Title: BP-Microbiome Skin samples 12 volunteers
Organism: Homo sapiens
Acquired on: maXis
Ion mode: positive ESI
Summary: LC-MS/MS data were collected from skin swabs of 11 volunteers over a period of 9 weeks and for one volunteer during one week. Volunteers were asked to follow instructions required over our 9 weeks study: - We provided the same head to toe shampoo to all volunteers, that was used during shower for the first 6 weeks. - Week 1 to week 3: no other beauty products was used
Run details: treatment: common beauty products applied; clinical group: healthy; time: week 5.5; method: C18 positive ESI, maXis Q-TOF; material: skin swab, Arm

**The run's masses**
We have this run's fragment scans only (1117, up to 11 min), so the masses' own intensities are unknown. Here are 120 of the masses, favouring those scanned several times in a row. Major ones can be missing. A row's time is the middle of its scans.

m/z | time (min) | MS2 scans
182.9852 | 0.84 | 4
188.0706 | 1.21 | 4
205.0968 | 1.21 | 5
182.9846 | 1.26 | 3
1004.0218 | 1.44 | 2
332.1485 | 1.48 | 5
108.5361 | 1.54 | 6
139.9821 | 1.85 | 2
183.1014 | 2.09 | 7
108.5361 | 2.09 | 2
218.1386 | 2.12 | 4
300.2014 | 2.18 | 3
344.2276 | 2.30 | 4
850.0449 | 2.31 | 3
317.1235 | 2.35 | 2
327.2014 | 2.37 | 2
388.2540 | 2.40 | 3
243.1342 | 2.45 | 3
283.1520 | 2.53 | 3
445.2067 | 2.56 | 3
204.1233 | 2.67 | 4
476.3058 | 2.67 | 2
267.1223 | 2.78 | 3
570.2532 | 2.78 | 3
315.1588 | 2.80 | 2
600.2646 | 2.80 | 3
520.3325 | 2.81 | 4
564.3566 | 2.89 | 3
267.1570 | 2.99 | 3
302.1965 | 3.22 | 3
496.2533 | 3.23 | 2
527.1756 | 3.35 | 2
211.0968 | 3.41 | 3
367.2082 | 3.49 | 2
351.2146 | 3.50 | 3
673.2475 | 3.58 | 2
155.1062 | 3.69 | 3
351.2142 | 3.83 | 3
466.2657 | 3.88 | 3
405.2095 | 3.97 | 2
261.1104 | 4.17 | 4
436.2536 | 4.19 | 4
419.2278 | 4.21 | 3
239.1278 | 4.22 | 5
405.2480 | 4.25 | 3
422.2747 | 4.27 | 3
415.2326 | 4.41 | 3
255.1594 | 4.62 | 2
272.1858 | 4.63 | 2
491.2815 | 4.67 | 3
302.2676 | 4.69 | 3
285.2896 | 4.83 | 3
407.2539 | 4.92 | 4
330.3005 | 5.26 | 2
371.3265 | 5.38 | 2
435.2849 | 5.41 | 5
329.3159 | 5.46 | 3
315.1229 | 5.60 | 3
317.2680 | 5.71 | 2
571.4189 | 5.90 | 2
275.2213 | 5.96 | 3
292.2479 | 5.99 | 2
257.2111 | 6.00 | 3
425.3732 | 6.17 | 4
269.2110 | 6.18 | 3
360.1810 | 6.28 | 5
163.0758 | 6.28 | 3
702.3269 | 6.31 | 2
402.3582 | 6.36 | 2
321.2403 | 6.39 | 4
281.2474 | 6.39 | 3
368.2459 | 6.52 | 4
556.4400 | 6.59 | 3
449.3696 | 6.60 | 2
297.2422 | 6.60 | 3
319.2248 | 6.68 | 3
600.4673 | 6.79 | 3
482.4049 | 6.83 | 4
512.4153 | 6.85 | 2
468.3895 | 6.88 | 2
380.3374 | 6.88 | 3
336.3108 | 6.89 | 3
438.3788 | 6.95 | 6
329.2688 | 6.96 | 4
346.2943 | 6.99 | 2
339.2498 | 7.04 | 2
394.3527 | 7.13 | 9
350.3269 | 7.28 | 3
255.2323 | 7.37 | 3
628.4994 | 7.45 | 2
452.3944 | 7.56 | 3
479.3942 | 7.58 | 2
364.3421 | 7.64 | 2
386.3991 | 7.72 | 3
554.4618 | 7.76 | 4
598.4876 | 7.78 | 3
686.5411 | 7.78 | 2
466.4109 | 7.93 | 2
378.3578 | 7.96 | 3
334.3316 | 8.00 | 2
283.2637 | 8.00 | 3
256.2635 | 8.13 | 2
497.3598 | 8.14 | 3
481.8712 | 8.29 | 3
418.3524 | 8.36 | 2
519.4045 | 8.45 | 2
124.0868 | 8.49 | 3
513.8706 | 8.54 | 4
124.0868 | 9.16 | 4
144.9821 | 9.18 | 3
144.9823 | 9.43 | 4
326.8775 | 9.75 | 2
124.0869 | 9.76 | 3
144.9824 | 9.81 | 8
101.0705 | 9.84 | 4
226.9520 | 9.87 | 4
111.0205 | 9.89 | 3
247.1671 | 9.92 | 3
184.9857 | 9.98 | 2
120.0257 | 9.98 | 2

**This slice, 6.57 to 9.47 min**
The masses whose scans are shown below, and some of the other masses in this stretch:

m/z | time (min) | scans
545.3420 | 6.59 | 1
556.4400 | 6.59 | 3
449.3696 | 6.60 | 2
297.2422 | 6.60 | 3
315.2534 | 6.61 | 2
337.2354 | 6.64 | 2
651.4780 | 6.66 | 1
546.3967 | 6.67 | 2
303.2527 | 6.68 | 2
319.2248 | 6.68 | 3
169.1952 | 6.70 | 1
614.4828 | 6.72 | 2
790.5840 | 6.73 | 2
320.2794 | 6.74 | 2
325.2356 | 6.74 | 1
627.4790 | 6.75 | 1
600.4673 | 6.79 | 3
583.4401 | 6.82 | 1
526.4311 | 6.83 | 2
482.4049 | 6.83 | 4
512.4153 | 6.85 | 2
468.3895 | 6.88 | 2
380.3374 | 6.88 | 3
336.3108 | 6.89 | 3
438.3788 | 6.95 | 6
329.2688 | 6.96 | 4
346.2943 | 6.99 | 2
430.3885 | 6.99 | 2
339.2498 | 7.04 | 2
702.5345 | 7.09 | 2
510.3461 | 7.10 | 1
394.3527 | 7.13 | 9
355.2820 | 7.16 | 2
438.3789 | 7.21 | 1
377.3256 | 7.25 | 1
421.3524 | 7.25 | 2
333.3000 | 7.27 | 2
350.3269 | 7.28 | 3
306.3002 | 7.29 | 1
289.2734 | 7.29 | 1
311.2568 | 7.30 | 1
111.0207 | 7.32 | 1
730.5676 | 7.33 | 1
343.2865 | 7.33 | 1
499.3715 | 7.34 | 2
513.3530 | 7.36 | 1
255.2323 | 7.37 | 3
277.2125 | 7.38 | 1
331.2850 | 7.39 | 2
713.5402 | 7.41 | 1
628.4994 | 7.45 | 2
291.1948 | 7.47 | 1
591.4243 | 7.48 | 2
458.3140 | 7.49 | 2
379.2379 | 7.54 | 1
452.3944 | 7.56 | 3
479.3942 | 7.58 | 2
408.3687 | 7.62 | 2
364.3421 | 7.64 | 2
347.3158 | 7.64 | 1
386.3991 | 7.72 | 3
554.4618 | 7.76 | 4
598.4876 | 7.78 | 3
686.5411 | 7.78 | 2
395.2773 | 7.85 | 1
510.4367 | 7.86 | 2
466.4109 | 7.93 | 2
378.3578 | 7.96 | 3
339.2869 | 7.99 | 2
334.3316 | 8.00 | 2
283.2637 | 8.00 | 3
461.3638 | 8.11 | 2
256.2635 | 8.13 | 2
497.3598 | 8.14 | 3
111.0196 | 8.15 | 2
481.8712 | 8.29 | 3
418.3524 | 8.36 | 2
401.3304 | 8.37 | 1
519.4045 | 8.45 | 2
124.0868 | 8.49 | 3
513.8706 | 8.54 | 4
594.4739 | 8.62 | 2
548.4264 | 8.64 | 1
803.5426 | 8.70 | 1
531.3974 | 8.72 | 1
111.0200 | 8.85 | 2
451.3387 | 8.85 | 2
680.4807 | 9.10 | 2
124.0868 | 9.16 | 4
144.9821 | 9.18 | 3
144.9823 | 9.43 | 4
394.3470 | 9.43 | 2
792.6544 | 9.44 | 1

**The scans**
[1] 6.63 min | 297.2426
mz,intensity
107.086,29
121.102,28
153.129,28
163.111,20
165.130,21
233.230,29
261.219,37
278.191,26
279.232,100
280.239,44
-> The ion is C18H33O3+. Estimated probability 0.99.

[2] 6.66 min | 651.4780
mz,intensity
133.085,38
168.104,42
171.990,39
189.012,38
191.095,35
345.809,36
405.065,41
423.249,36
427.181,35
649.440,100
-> Ion formula probably C33H67N2O10+. Another ion of the same compound would help confirm this. Estimated probability 0.77.

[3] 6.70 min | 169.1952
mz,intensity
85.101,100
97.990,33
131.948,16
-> The ion is C12H25+. Estimated probability 0.98.

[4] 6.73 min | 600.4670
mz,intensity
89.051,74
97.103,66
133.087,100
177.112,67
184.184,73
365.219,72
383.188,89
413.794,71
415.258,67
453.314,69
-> Ion formula probably C30H66NO10+. Some main peaks are unassigned, so the spectrum may be mixed.

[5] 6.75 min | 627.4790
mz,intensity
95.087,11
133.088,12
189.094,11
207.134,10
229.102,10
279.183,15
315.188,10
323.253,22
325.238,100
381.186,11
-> A weak lead: MG 14:0, C17H34O4, [2M+Na]+. Another ion of the same compound would help confirm this. Estimated probability 0.69.

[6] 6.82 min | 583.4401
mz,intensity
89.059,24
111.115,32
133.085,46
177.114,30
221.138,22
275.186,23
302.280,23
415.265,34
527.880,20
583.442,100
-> [M+H]+ of C30H62O10; a weak lead is Polidocanol, CCCCCCCCCCCCOCCOCCOCCOCCOCCOCCOCCOCCOCCO or something close to it. Some main peaks are unassigned, so the spectrum may be mixed.

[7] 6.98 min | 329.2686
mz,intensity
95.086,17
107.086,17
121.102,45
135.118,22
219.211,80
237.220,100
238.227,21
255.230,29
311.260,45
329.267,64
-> The ion is C19H37O4+. Estimated probability 1.00.

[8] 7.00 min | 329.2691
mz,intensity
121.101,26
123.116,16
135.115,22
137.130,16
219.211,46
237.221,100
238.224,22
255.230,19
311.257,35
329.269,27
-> Fragments: 311.257 C19H35O3+, 237.221 C16H29O+, 219.211 C16H27+. The ion is C19H37O4+. Estimated probability 1.00.

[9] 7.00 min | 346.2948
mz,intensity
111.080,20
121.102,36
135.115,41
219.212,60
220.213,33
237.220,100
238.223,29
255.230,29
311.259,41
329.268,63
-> C19H40NO4+; most likely C19H36O4 as [M+NH4]+. No structure assigned. Estimated probability 0.82.

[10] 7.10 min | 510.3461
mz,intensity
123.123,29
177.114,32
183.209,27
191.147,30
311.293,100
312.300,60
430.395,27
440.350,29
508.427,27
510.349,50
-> Unassigned.

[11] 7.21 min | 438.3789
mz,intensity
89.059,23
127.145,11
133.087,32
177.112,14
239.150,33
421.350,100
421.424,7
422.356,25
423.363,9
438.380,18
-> C23H52NO6+; most likely C23H48O6 as [M+NH4]+. No structure assigned. Estimated probability 0.94.
Structure candidates for C23H48O6 [M+NH4]+, most likely first: 2-[2-[2-[2-(2-tridecoxyethoxy)ethoxy]ethoxy]ethoxy]ethanol, CCCCCCCCCCCCCOCCOCCOCCOCCOCCO, p=37%; CCCCCCCCCCC(C)COCCOCCOCCOCCOCCO (in silico), p=3%; none of these, p=60%

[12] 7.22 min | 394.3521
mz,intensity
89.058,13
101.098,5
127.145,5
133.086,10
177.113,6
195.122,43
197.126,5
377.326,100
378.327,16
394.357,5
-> Peaks explained: 377.326 C21H45O5+, 195.122 C8H19O5+. C21H48NO5+; most likely C21H44O5 as [M+NH4]+. No structure assigned. Estimated probability 0.94.
Structure candidates for C21H44O5 [M+NH4]+, most likely first: 2-[2-[2-(2-tridecoxyethoxy)ethoxy]ethoxy]ethanol, CCCCCCCCCCCCCOCCOCCOCCOCCO, p=24%; 2-[2-[2-[2-(11-methyldodecoxy)ethoxy]ethoxy]ethoxy]ethanol, CC(C)CCCCCCCCCCOCCOCCOCCOCCO, p=10%; CCCCCCCCCC(C)CCOCCOCCOCCOCCO (in silico), p=3%; none of these, p=63%

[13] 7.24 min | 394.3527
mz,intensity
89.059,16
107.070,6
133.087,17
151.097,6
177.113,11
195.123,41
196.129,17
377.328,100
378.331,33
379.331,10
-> C21H48NO5+; most likely C21H44O5 as [M+NH4]+. No structure assigned. Estimated probability 0.95.
Structure candidates for C21H44O5 [M+NH4]+, most likely first: 2-[2-[2-(2-tridecoxyethoxy)ethoxy]ethoxy]ethanol, CCCCCCCCCCCCCOCCOCCOCCOCCO, p=24%; 2-[2-[2-[2-(11-methyldodecoxy)ethoxy]ethoxy]ethoxy]ethanol, CC(C)CCCCCCCCCCOCCOCCOCCOCCO, p=10%; CCCCCCCCCC(C)CCOCCOCCOCCOCCO (in silico), p=3%; none of these, p=63%

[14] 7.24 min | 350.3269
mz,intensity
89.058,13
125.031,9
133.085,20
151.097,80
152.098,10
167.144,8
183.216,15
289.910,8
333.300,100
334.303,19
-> [M+NH4]+ of C19H40O4; a weak lead is 2-[2-(2-tridecoxyethoxy)ethoxy]ethanol, CCCCCCCCCCCCCOCCOCCOCCO or something close to it. A better scan would help confirm this. Estimated probability 0.62.

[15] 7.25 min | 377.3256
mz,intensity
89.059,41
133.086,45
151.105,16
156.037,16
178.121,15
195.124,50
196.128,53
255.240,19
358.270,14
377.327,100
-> The ion is C21H45O5+. A better scan would help confirm this.

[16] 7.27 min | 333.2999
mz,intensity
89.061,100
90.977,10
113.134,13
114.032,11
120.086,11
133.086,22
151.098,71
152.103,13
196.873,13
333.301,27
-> Comes out with scan 14, and the two masses fit one molecule, C19H40O4, as [M+NH4]+ there and [M+H]+ here. [M+H]+ of C19H40O4; a weak lead is 2-[2-(2-tridecoxyethoxy)ethoxy]ethanol, CCCCCCCCCCCCCOCCOCCOCCO or something close to it. Estimated probability 0.51.
Structure candidates for C19H40O4 [M+H]+, most likely first: 2-[2-(2-tridecoxyethoxy)ethoxy]ethanol, CCCCCCCCCCCCCOCCOCCOCCO, p=41%; none of these, p=59%

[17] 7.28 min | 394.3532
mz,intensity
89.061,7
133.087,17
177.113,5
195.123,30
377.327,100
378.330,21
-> C21H48NO5+; most likely C21H44O5 as [M+NH4]+. No structure assigned. Estimated probability 0.90.
Structure candidates for C21H44O5 [M+NH4]+, most likely first: 2-[2-[2-(2-tridecoxyethoxy)ethoxy]ethoxy]ethanol, CCCCCCCCCCCCCOCCOCCOCCOCCO, p=25%; 2-[2-[2-[2-(11-methyldodecoxy)ethoxy]ethoxy]ethoxy]ethanol, CC(C)CCCCCCCCCCOCCOCCOCCOCCO, p=3%; none of these, p=72%

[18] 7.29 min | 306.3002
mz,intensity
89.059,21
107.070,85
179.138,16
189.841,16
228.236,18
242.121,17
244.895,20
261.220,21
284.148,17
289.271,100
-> Ion formula probably C17H40NO3+. Another ion of the same compound would help confirm this. Some main peaks are unassigned, so the spectrum may be mixed.

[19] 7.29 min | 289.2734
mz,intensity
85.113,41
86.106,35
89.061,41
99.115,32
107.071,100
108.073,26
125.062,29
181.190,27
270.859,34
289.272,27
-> The ion is C17H37O3+. A better scan would help confirm this. Some main peaks are unassigned, so the spectrum may be mixed.

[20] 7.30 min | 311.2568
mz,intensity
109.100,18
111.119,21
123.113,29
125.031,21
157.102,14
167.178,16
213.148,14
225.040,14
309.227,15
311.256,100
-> The ion is C17H36NaO3+. Another ion of the same compound would help confirm this.

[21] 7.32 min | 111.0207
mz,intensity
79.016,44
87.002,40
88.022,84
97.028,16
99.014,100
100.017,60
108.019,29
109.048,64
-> Ion formula probably C2H8O3P+. A better scan would help confirm this. Some main peaks are unassigned, so the spectrum may be mixed.

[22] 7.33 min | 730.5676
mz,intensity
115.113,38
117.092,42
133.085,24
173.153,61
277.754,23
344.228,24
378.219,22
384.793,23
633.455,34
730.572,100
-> Ion formula probably C37H80NO12+. Another ion of the same compound would help confirm this.

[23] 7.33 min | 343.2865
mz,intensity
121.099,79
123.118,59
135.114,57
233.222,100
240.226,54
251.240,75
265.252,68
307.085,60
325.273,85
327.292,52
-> Low-mass fragments fit 123.118 C9H15+.

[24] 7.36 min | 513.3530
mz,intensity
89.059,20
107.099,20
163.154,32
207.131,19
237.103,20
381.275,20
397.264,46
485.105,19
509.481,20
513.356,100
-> Low-mass fragments fit 163.154 C6H19N4O+, 89.059 C4H9O2+.

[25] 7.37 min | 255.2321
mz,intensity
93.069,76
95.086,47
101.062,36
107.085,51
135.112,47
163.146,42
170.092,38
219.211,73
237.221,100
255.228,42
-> Assigned ions: 237.221 C16H29O+, 219.211 C16H27+, 93.069 C7H9+. The ion is C16H31O2+. Some main peaks are unassigned, so the spectrum may be mixed.

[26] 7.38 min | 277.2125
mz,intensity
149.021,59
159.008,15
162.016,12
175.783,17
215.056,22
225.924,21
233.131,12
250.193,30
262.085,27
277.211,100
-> Ion formula probably C16H30NaO2+. Another ion of the same compound would help confirm this. Some main peaks are unassigned, so the spectrum may be mixed.

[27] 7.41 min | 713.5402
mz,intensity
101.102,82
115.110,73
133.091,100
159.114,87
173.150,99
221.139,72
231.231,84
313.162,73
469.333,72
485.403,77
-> Ion formula probably C37H77O12+. A better scan would help confirm this. Some main peaks are unassigned, so the spectrum may be mixed.

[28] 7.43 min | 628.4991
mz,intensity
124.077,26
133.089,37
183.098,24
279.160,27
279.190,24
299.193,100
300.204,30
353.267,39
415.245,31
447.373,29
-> Ion formula probably C32H70NO10+. A better scan would help confirm this. Some main peaks are unassigned, so the spectrum may be mixed.

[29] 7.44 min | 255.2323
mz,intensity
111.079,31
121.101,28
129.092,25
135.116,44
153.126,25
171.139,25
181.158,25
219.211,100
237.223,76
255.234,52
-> The ion is C16H31O2+. Estimated probability 1.00.

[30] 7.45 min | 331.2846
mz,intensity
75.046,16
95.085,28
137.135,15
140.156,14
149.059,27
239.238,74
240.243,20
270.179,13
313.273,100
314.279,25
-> Assigned ions: 313.273 C19H37O3+, 239.238 C16H31O+. A weak lead: MG 16:0, C19H38O4, [M+H]+. Estimated probability 0.64.

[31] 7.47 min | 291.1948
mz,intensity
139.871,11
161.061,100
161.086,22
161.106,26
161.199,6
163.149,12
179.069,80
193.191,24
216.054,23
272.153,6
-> [M+H]+ of C18H26O3; best candidate, uncertain: Octinoxate, CCCCC(CC)COC(=O)C=Cc1ccc(OC)cc1. Estimated probability 0.56. Class: Cinnamic acids and derivatives.
Structure candidates for C18H26O3 [M+H]+, most likely first: Octinoxate, CCCCC(CC)COC(=O)C=Cc1ccc(OC)cc1, p=56%; octyl 3-(4-methoxyphenyl)prop-2-enoate, CCCCCCCCOC(=O)C=Cc1ccc(OC)cc1, p=11%; none of these, p=33%

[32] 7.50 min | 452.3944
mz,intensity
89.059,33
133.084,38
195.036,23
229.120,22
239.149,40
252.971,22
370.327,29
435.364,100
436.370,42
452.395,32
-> Ion formula probably C24H54NO6+.

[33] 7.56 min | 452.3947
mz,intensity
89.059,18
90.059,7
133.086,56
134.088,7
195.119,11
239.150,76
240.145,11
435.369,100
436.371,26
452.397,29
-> C24H54NO6+; most likely C24H50O6 as [M+NH4]+. No structure assigned. Estimated probability 0.92. Class: Organooxygen compounds.
Structure candidates for C24H50O6 [M+NH4]+, most likely first: CCCCCCCCCCCCCCOCCOCCOCCOCCOCCO, p=52%; none of these, p=48%

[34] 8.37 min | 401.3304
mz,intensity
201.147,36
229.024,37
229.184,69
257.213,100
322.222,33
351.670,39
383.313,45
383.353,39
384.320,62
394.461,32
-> Unassigned.

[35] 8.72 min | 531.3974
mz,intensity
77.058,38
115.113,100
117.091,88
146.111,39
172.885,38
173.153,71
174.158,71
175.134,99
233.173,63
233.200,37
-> Low-mass fragments fit 115.113 C7H15O+.

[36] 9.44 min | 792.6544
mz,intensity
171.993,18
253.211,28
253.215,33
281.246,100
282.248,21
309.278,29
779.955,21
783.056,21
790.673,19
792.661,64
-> Not annotated.

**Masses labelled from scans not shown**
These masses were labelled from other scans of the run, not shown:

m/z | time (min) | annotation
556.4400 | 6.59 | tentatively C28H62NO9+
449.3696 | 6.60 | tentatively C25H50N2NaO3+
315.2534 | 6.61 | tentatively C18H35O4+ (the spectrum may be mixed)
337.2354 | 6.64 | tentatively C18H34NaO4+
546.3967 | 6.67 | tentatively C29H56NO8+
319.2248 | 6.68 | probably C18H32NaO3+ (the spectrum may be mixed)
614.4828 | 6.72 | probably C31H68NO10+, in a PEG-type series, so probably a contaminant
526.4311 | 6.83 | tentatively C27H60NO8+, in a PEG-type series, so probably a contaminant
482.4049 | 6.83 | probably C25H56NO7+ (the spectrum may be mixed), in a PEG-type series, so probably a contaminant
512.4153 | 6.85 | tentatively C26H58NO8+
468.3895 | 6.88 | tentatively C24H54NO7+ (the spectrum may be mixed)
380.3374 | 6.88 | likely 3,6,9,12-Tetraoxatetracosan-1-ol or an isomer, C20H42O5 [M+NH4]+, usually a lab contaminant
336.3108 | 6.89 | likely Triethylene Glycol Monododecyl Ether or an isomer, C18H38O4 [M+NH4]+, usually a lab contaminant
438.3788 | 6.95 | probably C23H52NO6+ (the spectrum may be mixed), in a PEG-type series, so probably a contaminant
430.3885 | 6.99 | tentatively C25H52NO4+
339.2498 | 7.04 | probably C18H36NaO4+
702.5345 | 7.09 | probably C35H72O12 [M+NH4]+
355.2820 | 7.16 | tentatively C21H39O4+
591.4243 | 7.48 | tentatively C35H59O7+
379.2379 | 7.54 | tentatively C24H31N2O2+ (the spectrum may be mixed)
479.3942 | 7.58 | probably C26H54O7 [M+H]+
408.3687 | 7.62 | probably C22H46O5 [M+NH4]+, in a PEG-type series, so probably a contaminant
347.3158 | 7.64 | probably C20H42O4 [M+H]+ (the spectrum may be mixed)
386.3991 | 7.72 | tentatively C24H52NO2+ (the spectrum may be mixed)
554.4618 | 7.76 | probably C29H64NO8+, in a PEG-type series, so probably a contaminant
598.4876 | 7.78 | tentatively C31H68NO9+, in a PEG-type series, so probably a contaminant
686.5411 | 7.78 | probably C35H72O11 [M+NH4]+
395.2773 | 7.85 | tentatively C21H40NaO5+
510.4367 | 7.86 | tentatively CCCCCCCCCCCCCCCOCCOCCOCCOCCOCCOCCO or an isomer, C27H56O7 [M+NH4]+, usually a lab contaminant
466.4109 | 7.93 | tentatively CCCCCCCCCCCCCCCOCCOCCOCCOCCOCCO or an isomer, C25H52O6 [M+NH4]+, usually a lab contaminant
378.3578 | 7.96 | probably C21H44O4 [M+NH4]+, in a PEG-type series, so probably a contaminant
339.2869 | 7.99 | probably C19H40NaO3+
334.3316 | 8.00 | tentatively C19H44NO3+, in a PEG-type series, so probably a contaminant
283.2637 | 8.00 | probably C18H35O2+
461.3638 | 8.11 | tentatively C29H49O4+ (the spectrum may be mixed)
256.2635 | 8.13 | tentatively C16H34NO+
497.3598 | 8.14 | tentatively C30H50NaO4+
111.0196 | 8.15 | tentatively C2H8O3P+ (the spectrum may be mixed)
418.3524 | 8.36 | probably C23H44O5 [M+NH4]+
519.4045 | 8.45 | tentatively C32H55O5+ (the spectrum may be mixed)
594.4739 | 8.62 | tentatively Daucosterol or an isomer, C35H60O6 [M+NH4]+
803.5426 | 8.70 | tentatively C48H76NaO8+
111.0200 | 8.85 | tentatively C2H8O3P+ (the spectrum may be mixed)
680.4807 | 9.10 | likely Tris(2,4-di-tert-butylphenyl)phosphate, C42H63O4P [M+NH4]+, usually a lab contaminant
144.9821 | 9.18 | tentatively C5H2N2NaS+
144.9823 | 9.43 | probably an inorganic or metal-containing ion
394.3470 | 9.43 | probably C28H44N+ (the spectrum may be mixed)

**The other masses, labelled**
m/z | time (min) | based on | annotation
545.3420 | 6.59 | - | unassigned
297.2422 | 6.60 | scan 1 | C18H33O3+
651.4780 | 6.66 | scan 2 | tentatively C33H67N2O10+
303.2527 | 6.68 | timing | probably [M+H]+ of the molecule that gives 627.4790 (tentatively MG 14:0)
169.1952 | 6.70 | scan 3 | C12H25+
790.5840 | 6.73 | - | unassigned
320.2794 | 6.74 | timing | probably [M+NH4]+ of the molecule that gives 627.4790 (tentatively MG 14:0)
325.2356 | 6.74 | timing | probably [M+Na]+ of the molecule that gives 627.4790 (tentatively MG 14:0)
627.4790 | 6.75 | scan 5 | tentatively MG 14:0, C17H34O4 [2M+Na]+
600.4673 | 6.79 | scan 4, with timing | probably [M+NH4]+ of the molecule that gives 583.4401 (tentatively Polidocanol or an isomer), usually a lab contaminant
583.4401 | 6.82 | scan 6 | tentatively Polidocanol or an isomer, C30H62O10 [M+H]+ (the spectrum may be mixed), usually a lab contaminant
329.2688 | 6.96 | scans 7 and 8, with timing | probably [M+H]+ of the molecule that gives 346.2943 (C19H36O4)
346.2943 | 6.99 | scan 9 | probably C19H36O4 [M+NH4]+
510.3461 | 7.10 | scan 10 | unassigned
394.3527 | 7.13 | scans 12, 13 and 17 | probably C21H44O5 [M+NH4]+, in a PEG-type series, so probably a contaminant
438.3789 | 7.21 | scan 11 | probably C23H48O6 [M+NH4]+, in a PEG-type series, so probably a contaminant
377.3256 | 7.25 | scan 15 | probably C21H45O5+, in a PEG-type series, so probably a contaminant
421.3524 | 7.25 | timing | probably [M+H]+ of the molecule that gives 438.3789 (C23H48O6), in a PEG-type series, so probably a contaminant
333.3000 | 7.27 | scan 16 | tentatively 2-[2-(2-tridecoxyethoxy)ethoxy]ethanol or an isomer, C19H40O4 [M+H]+, usually a lab contaminant
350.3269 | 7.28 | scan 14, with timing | probably [M+NH4]+ of the molecule that gives 333.3000 (tentatively 2-[2-(2-tridecoxyethoxy)ethoxy]ethanol or an isomer), usually a lab contaminant
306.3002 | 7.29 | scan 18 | tentatively C17H40NO3+ (the spectrum may be mixed), in a PEG-type series, so probably a contaminant
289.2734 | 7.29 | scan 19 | probably C17H37O3+ (the spectrum may be mixed), in a PEG-type series, so probably a contaminant
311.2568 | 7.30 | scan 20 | probably C17H36NaO3+
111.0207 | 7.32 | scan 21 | tentatively C2H8O3P+ (the spectrum may be mixed)
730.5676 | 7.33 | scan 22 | tentatively C37H80NO12+
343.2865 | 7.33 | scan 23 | unassigned
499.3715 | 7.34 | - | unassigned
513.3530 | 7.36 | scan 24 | unassigned
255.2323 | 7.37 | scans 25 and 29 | probably C16H31O2+ (the spectrum may be mixed)
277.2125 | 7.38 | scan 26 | tentatively C16H30NaO2+ (the spectrum may be mixed)
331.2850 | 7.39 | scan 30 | tentatively MG 16:0, C19H38O4 [M+H]+
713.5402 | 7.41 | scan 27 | tentatively C37H77O12+ (the spectrum may be mixed)
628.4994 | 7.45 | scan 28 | tentatively C32H70NO10+ (the spectrum may be mixed)
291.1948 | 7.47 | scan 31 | tentatively Octinoxate, C18H26O3 [M+H]+, usually a lab contaminant
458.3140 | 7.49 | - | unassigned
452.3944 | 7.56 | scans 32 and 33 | probably C24H50O6 [M+NH4]+, in a PEG-type series, so probably a contaminant
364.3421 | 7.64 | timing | probably [M+NH4]+ of the molecule that gives 347.3158 (C20H42O4)
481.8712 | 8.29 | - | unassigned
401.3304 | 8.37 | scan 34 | unassigned
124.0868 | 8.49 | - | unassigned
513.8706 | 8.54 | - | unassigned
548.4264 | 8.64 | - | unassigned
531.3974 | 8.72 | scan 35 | unassigned
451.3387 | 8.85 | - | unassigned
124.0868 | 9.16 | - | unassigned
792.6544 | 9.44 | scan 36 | unassigned

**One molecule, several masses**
- At 6.75 min, 4 masses probably come from one molecule, tentatively MG 14:0 (C17H34O4): 627.4790 [2M+Na]+, 303.2527 [M+H]+, 325.2356 [M+Na]+ and 320.2794 [M+NH4]+.
- At 6.82 min, 2 masses probably come from one molecule, tentatively Polidocanol or an isomer (C30H62O10), usually a lab contaminant: 583.4401 [M+H]+ and 600.4673 [M+NH4]+.
- At 6.99 min, 2 masses probably come from one molecule, C19H36O4: 346.2943 [M+NH4]+ and 329.2688 [M+H]+.
- At 7.21 min, 2 masses probably come from one molecule, C23H48O6, in a PEG-type series, so probably a contaminant: 438.3789 [M+NH4]+ and 421.3524 [M+H]+.
- At 7.27 min, 2 masses probably come from one molecule, tentatively 2-[2-(2-tridecoxyethoxy)ethoxy]ethanol or an isomer (C19H40O4), usually a lab contaminant: 333.3000 [M+H]+ and 350.3269 [M+NH4]+.
- At 7.64 min, 2 masses probably come from one molecule, C20H42O4: 347.3158 [M+H]+ and 364.3421 [M+NH4]+.